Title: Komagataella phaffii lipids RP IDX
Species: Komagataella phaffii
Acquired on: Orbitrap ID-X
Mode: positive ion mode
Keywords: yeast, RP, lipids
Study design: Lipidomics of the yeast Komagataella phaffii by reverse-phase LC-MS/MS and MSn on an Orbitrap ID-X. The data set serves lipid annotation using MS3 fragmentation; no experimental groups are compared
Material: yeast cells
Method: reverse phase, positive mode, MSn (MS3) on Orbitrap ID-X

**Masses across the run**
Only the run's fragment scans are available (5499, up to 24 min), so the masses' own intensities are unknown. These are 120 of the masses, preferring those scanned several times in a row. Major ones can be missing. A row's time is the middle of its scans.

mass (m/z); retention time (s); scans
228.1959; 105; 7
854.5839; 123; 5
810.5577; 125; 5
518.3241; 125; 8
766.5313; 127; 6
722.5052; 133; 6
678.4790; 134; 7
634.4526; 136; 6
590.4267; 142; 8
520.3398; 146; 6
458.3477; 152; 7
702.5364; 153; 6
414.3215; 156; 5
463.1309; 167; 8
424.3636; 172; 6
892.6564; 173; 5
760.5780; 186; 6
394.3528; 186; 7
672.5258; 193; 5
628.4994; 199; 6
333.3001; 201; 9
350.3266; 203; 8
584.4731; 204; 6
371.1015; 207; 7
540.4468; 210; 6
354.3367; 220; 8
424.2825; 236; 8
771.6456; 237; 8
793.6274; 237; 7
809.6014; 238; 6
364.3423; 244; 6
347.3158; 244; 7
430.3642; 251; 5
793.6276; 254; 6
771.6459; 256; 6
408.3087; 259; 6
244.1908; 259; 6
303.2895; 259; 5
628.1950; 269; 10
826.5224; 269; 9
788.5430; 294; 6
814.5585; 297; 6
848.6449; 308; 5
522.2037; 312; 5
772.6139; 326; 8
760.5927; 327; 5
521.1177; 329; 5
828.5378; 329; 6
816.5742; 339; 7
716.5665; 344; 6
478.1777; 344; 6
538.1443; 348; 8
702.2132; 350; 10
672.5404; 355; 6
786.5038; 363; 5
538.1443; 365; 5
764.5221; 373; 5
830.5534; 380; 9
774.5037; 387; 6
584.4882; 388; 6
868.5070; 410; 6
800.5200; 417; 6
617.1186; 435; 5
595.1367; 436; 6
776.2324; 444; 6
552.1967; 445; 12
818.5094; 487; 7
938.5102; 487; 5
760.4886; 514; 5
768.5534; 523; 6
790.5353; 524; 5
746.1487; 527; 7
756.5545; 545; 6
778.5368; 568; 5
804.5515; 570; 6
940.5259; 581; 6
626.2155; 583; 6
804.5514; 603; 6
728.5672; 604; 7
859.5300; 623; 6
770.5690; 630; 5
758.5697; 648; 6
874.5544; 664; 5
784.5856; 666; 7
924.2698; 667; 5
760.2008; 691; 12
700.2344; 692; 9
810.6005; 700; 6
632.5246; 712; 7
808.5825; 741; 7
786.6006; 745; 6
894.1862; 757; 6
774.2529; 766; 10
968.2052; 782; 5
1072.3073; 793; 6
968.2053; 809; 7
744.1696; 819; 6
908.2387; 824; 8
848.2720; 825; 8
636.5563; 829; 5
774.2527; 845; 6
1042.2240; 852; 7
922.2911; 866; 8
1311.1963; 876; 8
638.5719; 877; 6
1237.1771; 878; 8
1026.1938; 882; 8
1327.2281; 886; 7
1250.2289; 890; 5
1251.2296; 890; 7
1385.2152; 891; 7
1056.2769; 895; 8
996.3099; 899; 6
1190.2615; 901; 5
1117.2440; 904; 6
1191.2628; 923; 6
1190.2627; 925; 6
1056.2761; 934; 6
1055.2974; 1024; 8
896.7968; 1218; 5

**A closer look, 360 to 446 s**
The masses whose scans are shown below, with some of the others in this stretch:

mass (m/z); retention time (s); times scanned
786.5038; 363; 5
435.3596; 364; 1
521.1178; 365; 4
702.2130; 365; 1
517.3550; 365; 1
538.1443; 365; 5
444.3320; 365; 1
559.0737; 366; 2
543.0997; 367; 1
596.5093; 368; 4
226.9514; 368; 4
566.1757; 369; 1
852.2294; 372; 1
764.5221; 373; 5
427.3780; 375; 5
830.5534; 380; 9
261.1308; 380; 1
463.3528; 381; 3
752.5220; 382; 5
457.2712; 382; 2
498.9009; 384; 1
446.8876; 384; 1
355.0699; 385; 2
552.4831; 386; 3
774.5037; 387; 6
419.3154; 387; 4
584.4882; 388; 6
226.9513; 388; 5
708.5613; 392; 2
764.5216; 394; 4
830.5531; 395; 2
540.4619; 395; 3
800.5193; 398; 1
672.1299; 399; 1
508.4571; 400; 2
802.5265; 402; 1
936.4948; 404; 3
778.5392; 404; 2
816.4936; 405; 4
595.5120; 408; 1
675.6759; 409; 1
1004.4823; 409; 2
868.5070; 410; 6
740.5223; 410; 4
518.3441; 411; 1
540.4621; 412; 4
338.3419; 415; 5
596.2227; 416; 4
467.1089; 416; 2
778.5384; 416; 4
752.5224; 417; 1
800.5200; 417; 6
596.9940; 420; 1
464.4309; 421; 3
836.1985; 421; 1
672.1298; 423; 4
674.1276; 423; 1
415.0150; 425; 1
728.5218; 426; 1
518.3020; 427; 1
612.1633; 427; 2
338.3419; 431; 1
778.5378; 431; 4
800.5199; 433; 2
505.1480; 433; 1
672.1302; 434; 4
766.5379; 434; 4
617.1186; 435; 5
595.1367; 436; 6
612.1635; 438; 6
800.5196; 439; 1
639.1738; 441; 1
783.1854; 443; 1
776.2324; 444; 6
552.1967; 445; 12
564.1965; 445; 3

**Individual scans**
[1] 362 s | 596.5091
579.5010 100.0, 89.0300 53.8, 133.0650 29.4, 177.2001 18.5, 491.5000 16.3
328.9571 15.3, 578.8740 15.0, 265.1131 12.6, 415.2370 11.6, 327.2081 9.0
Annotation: Tentative composition C32H70NO8+. A better scan would help confirm this. Much of the strong signal is not assigned to this ion.

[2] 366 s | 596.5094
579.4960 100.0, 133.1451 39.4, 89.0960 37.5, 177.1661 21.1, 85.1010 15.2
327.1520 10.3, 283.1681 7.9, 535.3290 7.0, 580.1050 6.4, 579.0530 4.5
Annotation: Tentative composition C32H70NO8+. A better scan would help confirm this. Much of the strong signal is not assigned to this ion.

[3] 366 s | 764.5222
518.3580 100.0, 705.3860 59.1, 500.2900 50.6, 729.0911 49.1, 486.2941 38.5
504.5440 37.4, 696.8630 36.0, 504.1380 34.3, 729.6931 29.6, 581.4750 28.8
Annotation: Tentative composition C43H75NO8P+. Much of the strong signal is not assigned to this ion.

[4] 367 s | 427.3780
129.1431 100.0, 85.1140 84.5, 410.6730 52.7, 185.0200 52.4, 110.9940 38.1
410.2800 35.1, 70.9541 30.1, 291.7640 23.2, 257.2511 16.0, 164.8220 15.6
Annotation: Ion formula C26H51O4+; adduct and structure open. A better scan would help confirm this.

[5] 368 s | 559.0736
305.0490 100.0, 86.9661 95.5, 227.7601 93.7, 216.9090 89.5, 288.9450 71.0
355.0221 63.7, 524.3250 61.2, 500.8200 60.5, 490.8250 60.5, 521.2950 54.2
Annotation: Reads as inorganic or metal-containing ion.

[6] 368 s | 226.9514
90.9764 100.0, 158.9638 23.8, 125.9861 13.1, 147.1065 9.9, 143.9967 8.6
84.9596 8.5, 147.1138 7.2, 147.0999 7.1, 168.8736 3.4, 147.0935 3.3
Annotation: Reads as salt cluster ion.

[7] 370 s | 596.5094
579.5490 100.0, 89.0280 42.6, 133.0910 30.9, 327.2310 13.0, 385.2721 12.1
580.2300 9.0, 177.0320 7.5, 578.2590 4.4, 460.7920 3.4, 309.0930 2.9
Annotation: Tentative composition C32H70NO8+. A better scan would help confirm this. Much of the strong signal is not assigned to this ion.

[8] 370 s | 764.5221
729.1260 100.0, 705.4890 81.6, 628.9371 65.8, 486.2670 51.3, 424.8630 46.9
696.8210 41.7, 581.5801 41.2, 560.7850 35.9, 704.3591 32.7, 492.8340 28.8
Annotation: Ion formula C43H75NO8P+; adduct and structure open. A better scan would help confirm this. Much of the strong signal is not assigned to this ion.

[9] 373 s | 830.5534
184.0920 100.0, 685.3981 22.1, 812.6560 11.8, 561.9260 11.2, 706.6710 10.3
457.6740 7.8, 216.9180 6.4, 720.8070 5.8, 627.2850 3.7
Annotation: Tentative composition C44H81NO11P+. A better scan would help confirm this. Much of the strong signal is not assigned to this ion.

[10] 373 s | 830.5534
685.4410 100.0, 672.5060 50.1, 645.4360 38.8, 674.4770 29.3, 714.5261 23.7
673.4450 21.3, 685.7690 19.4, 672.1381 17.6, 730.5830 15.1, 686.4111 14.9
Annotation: Tentative composition C44H81NO11P+. A better scan would help confirm this.
Assigned peaks: 645.4360 C34H64NO8P+• | 685.4410 C37H66O9P+ (loss of C7H15NO2) | 714.5261 C36H77NO10P+ (loss of C8H4O)

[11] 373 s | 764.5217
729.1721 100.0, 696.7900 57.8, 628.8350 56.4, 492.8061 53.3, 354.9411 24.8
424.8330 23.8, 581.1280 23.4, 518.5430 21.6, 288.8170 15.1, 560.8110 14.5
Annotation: Ion formula C43H75NO8P+; adduct and structure open. A better scan would help confirm this. Much of the strong signal is not assigned to this ion.

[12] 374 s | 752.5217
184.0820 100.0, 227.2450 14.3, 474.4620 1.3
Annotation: Tentative composition C42H75NO8P+.

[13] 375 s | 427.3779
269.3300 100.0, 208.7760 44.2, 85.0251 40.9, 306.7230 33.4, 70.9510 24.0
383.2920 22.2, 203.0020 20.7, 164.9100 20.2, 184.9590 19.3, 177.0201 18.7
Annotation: Ion formula C26H51O4+; adduct and structure open. A better scan would help confirm this.

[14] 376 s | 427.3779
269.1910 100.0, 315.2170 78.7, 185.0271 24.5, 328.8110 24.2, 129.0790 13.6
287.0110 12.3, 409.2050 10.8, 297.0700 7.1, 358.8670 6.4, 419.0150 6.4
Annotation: Ion formula C26H51O4+; adduct and structure open. A better scan would help confirm this. Much of the strong signal is not assigned to this ion.

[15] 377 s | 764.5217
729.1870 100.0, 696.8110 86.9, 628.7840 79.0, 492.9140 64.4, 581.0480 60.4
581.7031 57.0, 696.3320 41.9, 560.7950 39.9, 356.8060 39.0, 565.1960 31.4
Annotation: Ion formula C43H75NO8P+; adduct and structure open. A better scan would help confirm this. Much of the strong signal is not assigned to this ion.

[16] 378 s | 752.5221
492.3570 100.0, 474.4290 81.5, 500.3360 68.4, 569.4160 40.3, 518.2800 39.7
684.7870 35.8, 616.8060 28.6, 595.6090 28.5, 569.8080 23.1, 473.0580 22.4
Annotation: Tentative composition C42H75NO8P+.

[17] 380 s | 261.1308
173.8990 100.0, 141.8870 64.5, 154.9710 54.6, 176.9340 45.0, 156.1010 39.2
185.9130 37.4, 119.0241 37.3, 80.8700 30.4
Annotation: Tentative composition C10H22NaO6+. Another ion of the same compound would help confirm this.

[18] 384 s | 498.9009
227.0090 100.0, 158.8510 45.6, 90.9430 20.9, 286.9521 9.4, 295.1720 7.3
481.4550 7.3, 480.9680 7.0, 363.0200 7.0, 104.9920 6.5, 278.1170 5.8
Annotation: Reads as salt cluster ion. A better scan would help confirm this.

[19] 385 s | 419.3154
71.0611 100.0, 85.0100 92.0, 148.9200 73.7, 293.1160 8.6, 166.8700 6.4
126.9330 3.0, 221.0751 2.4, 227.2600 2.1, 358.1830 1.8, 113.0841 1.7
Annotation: Ion formula C26H43O4+; adduct and structure open. A better scan would help confirm this. Much of the strong signal is not assigned to this ion.

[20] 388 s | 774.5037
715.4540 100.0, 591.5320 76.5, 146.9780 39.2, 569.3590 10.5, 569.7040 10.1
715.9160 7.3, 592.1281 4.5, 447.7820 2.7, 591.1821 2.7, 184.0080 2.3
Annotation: Tentative composition C42H74NNaO8P+. A better scan would help confirm this.

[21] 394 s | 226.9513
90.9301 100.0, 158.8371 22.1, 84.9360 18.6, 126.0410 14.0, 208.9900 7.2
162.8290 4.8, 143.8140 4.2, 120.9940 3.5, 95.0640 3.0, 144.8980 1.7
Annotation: Reads as salt cluster ion.

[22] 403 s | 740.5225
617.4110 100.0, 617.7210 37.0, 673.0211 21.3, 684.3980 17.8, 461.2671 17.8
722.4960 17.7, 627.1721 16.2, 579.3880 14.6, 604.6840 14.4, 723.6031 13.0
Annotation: Tentative composition C41H75NO8P+. Much of the strong signal is not assigned to this ion.

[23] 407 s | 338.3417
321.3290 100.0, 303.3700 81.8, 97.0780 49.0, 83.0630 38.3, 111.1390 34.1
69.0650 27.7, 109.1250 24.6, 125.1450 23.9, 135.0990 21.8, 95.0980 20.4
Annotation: Ion formula C22H44NO+; adduct and structure open. A better scan would help confirm this.

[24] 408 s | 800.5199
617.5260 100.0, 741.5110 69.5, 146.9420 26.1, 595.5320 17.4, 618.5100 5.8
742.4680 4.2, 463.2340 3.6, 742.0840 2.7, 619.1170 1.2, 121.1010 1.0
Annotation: Tentative composition C44H76NNaO8P+. A better scan would help confirm this.

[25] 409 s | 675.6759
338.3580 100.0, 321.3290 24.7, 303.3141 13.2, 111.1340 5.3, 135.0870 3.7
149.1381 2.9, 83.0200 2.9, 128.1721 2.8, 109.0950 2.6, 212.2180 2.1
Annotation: Ion formula C44H87N2O2+; adduct and structure open. A better scan would help confirm this. Much of the strong signal is not assigned to this ion.

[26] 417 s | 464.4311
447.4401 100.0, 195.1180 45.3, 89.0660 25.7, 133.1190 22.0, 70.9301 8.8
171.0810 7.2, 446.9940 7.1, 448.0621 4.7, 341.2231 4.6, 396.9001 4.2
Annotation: Ion formula C26H58NO5+; adduct and structure open. A better scan would help confirm this. Much of the strong signal is not assigned to this ion.

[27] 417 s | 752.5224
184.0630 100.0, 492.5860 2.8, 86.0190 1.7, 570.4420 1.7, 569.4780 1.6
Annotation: Tentative composition C42H75NO8P+. A better scan would help confirm this.

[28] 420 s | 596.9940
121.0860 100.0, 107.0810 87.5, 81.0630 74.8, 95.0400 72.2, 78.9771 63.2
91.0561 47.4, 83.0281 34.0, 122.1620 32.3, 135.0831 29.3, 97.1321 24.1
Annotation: By mass alone: 121.0860 C5H13O3+, 107.0810 C3H11N2O2+.

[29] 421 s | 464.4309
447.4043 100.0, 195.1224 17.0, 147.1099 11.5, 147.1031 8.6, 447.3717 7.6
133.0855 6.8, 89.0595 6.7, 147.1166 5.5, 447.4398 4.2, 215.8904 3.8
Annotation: Likely formula C26H54O5 ([M+NH4]+, ion C26H58NO5+). Class: Organooxygen compounds.
Candidates for C26H54O5 [M+NH4]+, with the chance of each: 2-[2-[2-(2-octadecoxyethoxy)ethoxy]ethoxy]ethanol, CCCCCCCCCCCCCCCCCCOCCOCCOCCOCCO 46% | something else 54%
Assigned peaks: 147.1166 C11H15+ | 195.1224 C8H19O5+ | 447.4043 C26H55O5+ (loss of NH3)

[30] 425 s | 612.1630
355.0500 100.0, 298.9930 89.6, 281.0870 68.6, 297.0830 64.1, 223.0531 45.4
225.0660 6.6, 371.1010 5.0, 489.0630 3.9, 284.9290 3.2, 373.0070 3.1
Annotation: Reads as siloxane background ion. A better scan would help confirm this.

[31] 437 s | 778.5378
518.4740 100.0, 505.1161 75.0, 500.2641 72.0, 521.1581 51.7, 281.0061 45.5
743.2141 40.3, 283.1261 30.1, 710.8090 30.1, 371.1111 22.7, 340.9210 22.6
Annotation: Tentative composition C44H77NO8P+. Much of the strong signal is not assigned to this ion.

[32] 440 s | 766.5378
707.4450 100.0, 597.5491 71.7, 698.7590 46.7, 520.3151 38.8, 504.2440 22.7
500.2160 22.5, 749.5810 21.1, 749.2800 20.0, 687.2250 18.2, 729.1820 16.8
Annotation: Tentative composition C43H77NO8P+.

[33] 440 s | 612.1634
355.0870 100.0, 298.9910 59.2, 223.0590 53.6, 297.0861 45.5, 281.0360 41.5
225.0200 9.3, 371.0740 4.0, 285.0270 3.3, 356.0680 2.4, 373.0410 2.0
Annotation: Reads as siloxane background ion. A better scan would help confirm this.

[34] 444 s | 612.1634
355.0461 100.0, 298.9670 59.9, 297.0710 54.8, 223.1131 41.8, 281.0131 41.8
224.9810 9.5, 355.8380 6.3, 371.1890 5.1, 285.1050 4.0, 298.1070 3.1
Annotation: Reads as siloxane background ion. A better scan would help confirm this.

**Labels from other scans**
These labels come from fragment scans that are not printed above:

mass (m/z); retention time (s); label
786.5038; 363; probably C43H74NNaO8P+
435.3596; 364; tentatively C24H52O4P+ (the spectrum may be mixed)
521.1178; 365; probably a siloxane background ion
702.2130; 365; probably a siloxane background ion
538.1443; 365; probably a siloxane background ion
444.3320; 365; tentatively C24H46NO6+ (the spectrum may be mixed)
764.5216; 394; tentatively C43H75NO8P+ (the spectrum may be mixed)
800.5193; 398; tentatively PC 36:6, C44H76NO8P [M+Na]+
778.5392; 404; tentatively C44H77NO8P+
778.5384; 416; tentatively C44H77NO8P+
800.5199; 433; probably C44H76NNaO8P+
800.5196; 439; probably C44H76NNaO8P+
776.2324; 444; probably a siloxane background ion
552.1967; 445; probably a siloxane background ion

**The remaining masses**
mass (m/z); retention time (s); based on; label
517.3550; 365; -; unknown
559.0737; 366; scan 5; probably an inorganic or metal-containing ion
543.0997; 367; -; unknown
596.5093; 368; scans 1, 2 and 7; tentatively C32H70NO8+ (the spectrum may be mixed), in a PEG-type series, so probably a contaminant
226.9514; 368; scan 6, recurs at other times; probably a salt cluster ion (perhaps background, or a peak's tail)
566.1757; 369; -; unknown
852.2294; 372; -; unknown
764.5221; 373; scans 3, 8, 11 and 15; tentatively C43H75NO8P+ (the spectrum may be mixed)
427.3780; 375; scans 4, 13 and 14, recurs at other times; probably C26H51O4+ (perhaps background, or a peak's tail)
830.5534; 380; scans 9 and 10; tentatively C44H81NO11P+ (the spectrum may be mixed)
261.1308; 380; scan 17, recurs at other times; tentatively C10H22NaO6+ (perhaps background, or a peak's tail)
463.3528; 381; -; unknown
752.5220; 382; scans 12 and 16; tentatively C42H75NO8P+
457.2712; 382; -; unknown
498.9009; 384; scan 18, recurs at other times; probably a salt cluster ion (perhaps background, or a peak's tail)
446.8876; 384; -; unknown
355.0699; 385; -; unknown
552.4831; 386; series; likely a PEG-type polymer or detergent, one of a series with steps of C2H4O
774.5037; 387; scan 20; tentatively C42H74NNaO8P+
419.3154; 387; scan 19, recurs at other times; probably C26H43O4+ (the spectrum may be mixed) (perhaps background, or a peak's tail)
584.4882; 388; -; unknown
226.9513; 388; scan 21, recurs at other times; probably a salt cluster ion (perhaps background, or a peak's tail)
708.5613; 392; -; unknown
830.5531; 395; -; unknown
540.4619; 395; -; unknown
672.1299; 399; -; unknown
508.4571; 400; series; likely a PEG-type polymer or detergent, one of a series with steps of C2H4O
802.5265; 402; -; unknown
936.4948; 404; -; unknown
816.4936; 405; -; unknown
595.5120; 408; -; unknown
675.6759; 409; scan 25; probably C44H87N2O2+ (the spectrum may be mixed)
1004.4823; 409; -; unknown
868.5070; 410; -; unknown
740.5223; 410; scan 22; tentatively C41H75NO8P+ (the spectrum may be mixed)
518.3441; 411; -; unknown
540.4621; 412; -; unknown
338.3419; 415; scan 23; probably C22H44NO+
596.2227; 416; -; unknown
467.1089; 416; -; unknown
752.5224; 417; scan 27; tentatively C42H75NO8P+
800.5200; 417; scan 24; tentatively C44H76NNaO8P+
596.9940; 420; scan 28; unknown
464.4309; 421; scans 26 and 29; probably C26H54O5 [M+NH4]+, in a PEG-type series, so probably a contaminant
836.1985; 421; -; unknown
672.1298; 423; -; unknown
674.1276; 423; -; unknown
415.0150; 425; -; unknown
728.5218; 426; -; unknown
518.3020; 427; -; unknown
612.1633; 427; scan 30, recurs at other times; probably a siloxane background ion (perhaps background, or a peak's tail)
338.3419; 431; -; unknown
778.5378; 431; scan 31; tentatively C44H77NO8P+ (the spectrum may be mixed)
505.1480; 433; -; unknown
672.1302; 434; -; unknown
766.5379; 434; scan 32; tentatively C43H77NO8P+
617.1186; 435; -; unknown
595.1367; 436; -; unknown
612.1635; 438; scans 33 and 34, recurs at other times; probably a siloxane background ion (perhaps background, or a peak's tail)
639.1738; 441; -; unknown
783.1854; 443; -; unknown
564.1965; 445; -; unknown